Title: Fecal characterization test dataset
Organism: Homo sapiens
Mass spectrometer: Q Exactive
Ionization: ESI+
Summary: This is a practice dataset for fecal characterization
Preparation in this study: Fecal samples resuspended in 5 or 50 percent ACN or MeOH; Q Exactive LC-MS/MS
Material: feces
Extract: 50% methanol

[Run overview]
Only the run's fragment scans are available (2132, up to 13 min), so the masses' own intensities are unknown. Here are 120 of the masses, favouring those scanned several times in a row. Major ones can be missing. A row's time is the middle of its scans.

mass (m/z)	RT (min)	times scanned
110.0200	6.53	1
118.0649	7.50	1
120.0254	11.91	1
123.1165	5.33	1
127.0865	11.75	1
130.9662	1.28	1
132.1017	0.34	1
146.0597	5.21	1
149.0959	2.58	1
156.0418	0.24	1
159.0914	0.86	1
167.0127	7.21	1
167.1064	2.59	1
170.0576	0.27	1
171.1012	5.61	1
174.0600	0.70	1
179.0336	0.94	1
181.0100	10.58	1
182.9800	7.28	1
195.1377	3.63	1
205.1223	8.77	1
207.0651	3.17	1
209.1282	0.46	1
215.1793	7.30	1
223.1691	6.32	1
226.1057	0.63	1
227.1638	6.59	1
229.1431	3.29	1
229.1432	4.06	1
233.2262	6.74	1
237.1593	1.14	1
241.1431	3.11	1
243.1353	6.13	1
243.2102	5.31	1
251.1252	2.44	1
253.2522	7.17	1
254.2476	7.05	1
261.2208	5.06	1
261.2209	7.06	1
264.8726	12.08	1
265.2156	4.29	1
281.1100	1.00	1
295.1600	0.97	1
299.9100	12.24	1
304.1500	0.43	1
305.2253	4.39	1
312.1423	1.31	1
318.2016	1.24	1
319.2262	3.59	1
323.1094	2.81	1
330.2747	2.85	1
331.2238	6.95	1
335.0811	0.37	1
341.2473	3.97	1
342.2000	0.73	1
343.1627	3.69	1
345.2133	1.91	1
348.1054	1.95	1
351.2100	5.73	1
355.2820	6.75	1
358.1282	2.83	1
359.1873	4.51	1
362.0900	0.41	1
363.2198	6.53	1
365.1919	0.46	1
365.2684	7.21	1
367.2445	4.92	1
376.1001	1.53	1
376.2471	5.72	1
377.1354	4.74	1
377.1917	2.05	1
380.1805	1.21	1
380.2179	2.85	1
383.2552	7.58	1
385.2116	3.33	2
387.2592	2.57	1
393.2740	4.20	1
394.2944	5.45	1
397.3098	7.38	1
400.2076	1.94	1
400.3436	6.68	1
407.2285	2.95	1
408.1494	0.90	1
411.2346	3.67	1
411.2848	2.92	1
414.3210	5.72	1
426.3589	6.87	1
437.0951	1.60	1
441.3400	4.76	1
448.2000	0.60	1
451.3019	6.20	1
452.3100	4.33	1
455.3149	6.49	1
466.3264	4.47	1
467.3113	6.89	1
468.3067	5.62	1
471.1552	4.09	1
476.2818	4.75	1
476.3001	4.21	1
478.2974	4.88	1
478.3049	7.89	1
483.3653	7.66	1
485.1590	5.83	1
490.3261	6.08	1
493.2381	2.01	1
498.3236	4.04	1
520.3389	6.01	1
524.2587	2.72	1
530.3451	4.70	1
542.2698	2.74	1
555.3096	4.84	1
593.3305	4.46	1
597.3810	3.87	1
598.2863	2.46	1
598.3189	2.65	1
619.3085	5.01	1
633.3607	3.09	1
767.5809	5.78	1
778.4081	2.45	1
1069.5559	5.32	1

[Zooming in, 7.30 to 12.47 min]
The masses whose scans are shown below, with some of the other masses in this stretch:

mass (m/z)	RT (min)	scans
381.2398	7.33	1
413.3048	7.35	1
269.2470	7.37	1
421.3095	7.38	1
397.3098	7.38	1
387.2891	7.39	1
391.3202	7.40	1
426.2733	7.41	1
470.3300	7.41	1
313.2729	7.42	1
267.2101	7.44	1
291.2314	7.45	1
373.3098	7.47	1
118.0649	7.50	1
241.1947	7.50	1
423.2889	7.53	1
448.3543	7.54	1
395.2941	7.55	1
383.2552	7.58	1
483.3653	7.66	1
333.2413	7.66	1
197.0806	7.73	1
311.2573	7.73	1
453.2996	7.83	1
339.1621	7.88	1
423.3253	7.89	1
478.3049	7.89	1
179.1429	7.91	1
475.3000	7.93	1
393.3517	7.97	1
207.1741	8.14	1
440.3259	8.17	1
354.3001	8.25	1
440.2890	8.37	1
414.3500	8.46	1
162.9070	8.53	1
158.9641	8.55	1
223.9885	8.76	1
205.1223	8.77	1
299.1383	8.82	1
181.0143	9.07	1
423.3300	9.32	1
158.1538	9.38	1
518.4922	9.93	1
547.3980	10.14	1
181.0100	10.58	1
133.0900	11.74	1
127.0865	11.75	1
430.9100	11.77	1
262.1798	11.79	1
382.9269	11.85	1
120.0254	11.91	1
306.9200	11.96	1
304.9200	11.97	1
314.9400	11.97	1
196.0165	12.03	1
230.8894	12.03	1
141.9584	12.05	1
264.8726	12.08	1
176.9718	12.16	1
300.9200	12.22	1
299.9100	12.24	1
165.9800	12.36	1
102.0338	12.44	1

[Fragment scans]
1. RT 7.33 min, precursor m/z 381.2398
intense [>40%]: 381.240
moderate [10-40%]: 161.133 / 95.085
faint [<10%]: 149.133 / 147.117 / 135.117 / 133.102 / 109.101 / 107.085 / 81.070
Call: Best ion formula, uncertain: C23H34NaO3+. Estimated probability 0.88.
Annotated peaks:
- 381.240 C23H34NaO3+ precursor
- 161.133 C12H17+
- 149.133 C11H17+
- 147.117 C11H15+
- 135.117 C10H15+
- 133.102 C10H13+
- 109.101 C8H13+
- 107.085 C8H11+
- 95.085 C7H11+
- 81.070 C6H9+

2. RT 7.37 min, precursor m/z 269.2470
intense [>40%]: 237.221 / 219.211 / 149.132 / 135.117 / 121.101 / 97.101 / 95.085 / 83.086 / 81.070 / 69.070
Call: Composition C17H33O2+; not identified further. Estimated probability 1.00.
Annotated peaks:
- 237.221 C16H29O+ loss of CH4O
- 219.211 C16H27+
- 135.117 C10H15+
- 121.101 C9H13+
- 97.101 C7H13+
- 95.085 C7H11+
- 83.086 C6H11+
- 81.070 C6H9+
- 69.070 C5H9+
Chance of each structure for C17H34O3 [M+H-H2O]+:
- methyl 7-hydroxyhexadecanoate, CCCCCCCCCC(O)CCCCCC(=O)OC: 0.07
- methyl 10-hydroxyhexadecanoate, CCCCCCC(O)CCCCCCCCC(=O)OC: 0.07
- methyl 8-hydroxyhexadecanoate, CCCCCCCCC(O)CCCCCCC(=O)OC: 0.06
- methyl 6-hydroxyhexadecanoate, CCCCCCCCCCC(O)CCCCC(=O)OC: 0.05
- methyl 9-hydroxyhexadecanoate, CCCCCCCC(O)CCCCCCCC(=O)OC: 0.03
- other: 0.72

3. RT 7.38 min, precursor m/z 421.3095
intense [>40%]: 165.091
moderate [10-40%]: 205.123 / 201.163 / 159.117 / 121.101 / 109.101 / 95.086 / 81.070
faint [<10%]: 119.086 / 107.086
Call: Best ion formula, uncertain: C29H41O2+. Estimated probability 0.76.
Annotated peaks:
- 205.123 C13H17O2+
- 201.163 C15H21+
- 165.091 C10H13O2+
- 159.117 C12H15+
- 121.101 C9H13+
- 119.086 C9H11+
- 109.101 C8H13+
- 107.086 C8H11+
- 95.086 C7H11+
- 81.070 C6H9+

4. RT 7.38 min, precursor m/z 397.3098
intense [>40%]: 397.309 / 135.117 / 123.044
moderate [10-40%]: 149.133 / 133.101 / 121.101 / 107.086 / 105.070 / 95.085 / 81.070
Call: Best ion formula, uncertain: C27H41O2+. Estimated probability 0.59.
Annotated peaks:
- 397.309 C27H41O2+ precursor
- 149.133 C11H17+
- 135.117 C10H15+
- 133.101 C10H13+
- 123.044 C7H7O2+
- 121.101 C9H13+
- 107.086 C8H11+
- 105.070 C8H9+
- 95.085 C7H11+
- 81.070 C6H9+

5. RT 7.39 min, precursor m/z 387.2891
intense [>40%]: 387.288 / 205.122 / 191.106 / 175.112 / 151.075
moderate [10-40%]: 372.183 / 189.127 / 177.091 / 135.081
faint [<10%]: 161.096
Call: Best ion formula, uncertain: C25H39O3+. Estimated probability 0.89.
Annotated peaks:
- 387.288 C25H39O3+ precursor
- 205.122 C13H17O2+
- 191.106 C12H15O2+
- 189.127 C13H17O+
- 177.091 C11H13O2+
- 175.112 C12H15O+
- 161.096 C11H13O+
- 151.075 C9H11O2+
- 135.081 C9H11O+

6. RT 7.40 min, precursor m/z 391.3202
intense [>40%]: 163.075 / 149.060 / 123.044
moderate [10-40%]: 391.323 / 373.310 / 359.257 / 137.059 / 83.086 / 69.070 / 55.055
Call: Composition C25H43O3+; not identified further. Estimated probability 1.00.
Annotated peaks:
- 391.323 C25H43O3+ precursor
- 373.310 C25H41O2+ loss of H2O
- 163.075 C10H11O2+
- 149.060 C9H9O2+
- 137.059 C8H9O2+
- 123.044 C7H7O2+
- 83.086 C6H11+
- 69.070 C5H9+
- 55.055 C4H7+
Chance of each structure for C25H42O3 [M+H]+:
- 1-(3,5-dihydroxyphenyl)nonadecan-2-one, CCCCCCCCCCCCCCCCCC(=O)Cc1cc(O)cc(O)c1: 0.10
- OCCCCCCCCCCC=CCCCCCCCc1cc(O)cc(O)c1 (in silico): 0.03
- other: 0.87

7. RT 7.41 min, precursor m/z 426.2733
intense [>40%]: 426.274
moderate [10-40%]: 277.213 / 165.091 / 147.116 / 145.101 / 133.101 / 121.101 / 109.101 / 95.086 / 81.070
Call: Small ions: 147.116 C11H15+, 145.101 C11H13+, 133.101 C10H13+, 121.101 C9H13+, 109.101 C8H13+, 95.086 C7H11+, 81.070 C6H9+.

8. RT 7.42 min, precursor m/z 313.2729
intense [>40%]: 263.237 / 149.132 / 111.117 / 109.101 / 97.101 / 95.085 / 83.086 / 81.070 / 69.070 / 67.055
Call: Composition C19H37O3+; not identified further. Estimated probability 1.00.
Annotated peaks:
- 263.237 C18H31O+
- 149.132 C11H17+
- 111.117 C8H15+
- 109.101 C8H13+
- 97.101 C7H13+
- 95.085 C7H11+
- 83.086 C6H11+
- 81.070 C6H9+
- 69.070 C5H9+
- 67.055 C5H7+

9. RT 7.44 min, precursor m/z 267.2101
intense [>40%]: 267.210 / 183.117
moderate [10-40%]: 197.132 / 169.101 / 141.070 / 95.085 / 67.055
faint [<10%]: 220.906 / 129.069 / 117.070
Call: Composition C20H27+; not identified further. Estimated probability 0.98.
Annotated peaks:
- 267.210 C20H27+ precursor
- 197.132 C15H17+ loss of C5H10
- 183.117 C14H15+ loss of C6H12
- 169.101 C13H13+ loss of C7H14
- 141.070 C11H9+
- 129.069 C10H9+
- 117.070 C9H9+
- 95.085 C7H11+
- 67.055 C5H7+

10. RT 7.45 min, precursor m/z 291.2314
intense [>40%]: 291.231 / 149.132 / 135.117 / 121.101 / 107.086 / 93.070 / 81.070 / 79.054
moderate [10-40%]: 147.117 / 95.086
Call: Composition C19H31O2+; not identified further. Estimated probability 1.00.
Annotated peaks:
- 291.231 C19H31O2+ precursor
- 149.132 C11H17+
- 147.117 C11H15+
- 135.117 C10H15+
- 121.101 C9H13+
- 107.086 C8H11+
- 95.086 C7H11+
- 93.070 C7H9+
- 81.070 C6H9+
- 79.054 C6H7+

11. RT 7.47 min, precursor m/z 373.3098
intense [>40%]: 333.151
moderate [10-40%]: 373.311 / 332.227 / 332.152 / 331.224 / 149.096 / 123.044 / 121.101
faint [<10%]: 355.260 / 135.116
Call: Composition C25H41O2+; not identified further. Another ion of the same compound would help confirm this. Some main peaks are unassigned, so the spectrum may be mixed.

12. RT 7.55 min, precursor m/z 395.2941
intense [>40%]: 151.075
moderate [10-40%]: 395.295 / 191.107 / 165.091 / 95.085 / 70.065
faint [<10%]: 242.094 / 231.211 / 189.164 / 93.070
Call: Small ions: 95.085 C7H11+, 93.070 C7H9+, 70.065 C4H8N+.

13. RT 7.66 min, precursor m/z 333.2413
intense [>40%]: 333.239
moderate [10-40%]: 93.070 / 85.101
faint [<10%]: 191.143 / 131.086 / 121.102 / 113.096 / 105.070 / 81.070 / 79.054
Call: Formula candidates: C21H33O3+ 0.77. Under C21H33O3+: assigned ions: 191.143 C13H19O+, 131.086 C10H11+, 121.102 C9H13+, 113.096 C7H13O+, 105.070 C8H9+, 93.070 C7H9+, 85.101 C6H13+, 81.070 C6H9+, 79.054 C6H7+.

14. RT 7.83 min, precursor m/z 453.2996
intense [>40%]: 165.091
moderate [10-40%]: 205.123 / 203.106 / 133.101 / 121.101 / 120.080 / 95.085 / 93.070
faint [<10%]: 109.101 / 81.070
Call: Small ions: 133.101 C10H13+, 121.101 C9H13+, 120.080 C8H10N+, 109.101 C8H13+, 95.085 C7H11+, 93.070 C7H9+, 81.070 C6H9+.

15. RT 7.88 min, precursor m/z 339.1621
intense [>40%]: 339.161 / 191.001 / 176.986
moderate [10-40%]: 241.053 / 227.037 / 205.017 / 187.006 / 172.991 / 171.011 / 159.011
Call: Not annotated.

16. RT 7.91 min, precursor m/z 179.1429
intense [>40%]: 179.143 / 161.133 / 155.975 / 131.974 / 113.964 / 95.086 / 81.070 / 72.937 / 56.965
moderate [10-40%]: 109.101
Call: Best ion formula, uncertain: C12H19O+. Possibly formed in the source. Some main peaks are unassigned, so the spectrum may be mixed.

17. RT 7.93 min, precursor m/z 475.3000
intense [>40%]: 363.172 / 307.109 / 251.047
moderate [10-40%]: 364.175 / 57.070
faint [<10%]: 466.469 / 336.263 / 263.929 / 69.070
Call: Small ions: 69.070 C5H9+, 57.070 C4H9+.

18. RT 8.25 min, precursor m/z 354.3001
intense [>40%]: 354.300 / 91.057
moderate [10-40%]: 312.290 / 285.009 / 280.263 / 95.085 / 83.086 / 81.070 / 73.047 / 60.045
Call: Composition C21H40NO3+; not identified further. This scan alone may not settle the call. Estimated probability 0.92.
Annotated peaks:
- 354.300 C21H40NO3+ precursor
- 312.290 C19H38NO2+ loss of C2H2O
- 280.263 C18H34NO+ loss of C3H6O2
- 95.085 C7H11+
- 83.086 C6H11+
- 81.070 C6H9+
- 60.045 C2H6NO+
Chance of each structure:
- methyl 10-acetamido-9-hydroxyoctadecanoate, CCCCCCCCC(NC(C)=O)C(O)CCCCCCCC(=O)OC as [M+H-H2O]+: 0.14
- CCCCCCCCC1N=C(C)OC1CCCCCCCC(=O)OC as [M+H]+: 0.06
- methyl 8-[(2S,3R)-1-acetyl-3-octylaziridin-2-yl]octanoate, CCCCCCCCC1C(CCCCCCCC(=O)OC)N1C(C)=O as [M+H]+: 0.06
- CCCCCCCCC1OC(C)=NC1CCCCCCCC(=O)OC as [M+H]+: 0.05
- other: 0.69

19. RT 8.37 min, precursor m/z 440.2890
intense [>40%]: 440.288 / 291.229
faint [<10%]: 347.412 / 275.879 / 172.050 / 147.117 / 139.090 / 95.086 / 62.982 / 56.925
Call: Small ions: 147.117 C11H15+, 95.086 C7H11+.

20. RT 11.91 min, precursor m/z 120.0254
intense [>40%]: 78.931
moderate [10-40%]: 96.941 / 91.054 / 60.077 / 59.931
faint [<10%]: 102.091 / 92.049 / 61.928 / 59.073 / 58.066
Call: Reads as inorganic or metal-containing ion. Estimated probability 0.80.

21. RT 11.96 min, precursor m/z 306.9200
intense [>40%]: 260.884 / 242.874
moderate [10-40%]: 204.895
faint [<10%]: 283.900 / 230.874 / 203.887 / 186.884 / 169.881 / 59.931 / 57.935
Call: Reads as inorganic or metal-containing ion. Estimated probability 0.80.

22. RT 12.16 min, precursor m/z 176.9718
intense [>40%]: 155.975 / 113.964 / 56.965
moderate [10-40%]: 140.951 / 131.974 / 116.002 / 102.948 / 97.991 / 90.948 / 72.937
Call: Reads as inorganic or metal-containing ion. Estimated probability 0.80.

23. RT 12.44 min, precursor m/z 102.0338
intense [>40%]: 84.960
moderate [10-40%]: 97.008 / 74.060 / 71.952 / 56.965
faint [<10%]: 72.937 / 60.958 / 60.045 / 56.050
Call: No annotation.

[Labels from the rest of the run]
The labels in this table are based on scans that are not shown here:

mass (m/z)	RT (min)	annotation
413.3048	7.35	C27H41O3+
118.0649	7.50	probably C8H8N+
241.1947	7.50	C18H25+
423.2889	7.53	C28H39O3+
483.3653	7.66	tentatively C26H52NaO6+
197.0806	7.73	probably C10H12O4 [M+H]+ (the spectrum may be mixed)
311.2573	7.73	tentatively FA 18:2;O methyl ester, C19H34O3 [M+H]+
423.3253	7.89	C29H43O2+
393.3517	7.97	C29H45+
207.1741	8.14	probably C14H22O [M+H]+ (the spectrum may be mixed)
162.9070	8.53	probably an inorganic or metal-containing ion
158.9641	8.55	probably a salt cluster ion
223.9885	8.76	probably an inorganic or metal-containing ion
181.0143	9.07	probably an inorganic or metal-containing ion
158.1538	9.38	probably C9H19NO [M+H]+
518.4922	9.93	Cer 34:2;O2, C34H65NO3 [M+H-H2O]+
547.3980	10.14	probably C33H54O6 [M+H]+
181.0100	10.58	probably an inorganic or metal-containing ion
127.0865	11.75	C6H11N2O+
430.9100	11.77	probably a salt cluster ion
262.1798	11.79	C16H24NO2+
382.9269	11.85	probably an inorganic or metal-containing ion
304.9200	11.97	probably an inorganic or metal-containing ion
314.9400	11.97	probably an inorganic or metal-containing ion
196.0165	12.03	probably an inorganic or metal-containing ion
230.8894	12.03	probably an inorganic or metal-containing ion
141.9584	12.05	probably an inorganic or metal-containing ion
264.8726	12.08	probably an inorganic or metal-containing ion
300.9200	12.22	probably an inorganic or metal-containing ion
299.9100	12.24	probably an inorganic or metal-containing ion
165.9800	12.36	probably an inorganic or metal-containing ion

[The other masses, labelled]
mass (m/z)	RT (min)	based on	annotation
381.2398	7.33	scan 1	tentatively C23H34NaO3+
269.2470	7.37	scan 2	C17H33O2+
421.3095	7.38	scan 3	tentatively C29H41O2+
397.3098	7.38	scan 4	tentatively C27H41O2+
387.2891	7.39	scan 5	tentatively C25H39O3+
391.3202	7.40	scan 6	C25H43O3+
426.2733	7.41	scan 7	no label
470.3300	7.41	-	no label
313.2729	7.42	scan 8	C19H37O3+
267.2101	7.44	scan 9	C20H27+
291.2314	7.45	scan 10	C19H31O2+
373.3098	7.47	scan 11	probably C25H41O2+ (the spectrum may be mixed)
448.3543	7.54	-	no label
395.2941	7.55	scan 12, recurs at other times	no label (perhaps background, or a peak's tail)
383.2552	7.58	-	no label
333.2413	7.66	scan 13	no label
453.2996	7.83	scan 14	no label
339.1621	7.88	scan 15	no label
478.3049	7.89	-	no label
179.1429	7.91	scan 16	tentatively C12H19O+ (the spectrum may be mixed)
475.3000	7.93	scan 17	no label
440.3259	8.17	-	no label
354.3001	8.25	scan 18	probably C21H40NO3+
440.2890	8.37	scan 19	no label
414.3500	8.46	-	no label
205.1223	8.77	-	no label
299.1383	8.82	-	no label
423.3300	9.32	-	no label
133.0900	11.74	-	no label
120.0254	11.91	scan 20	probably an inorganic or metal-containing ion
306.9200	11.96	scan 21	probably an inorganic or metal-containing ion
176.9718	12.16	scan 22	probably an inorganic or metal-containing ion
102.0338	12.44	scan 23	no label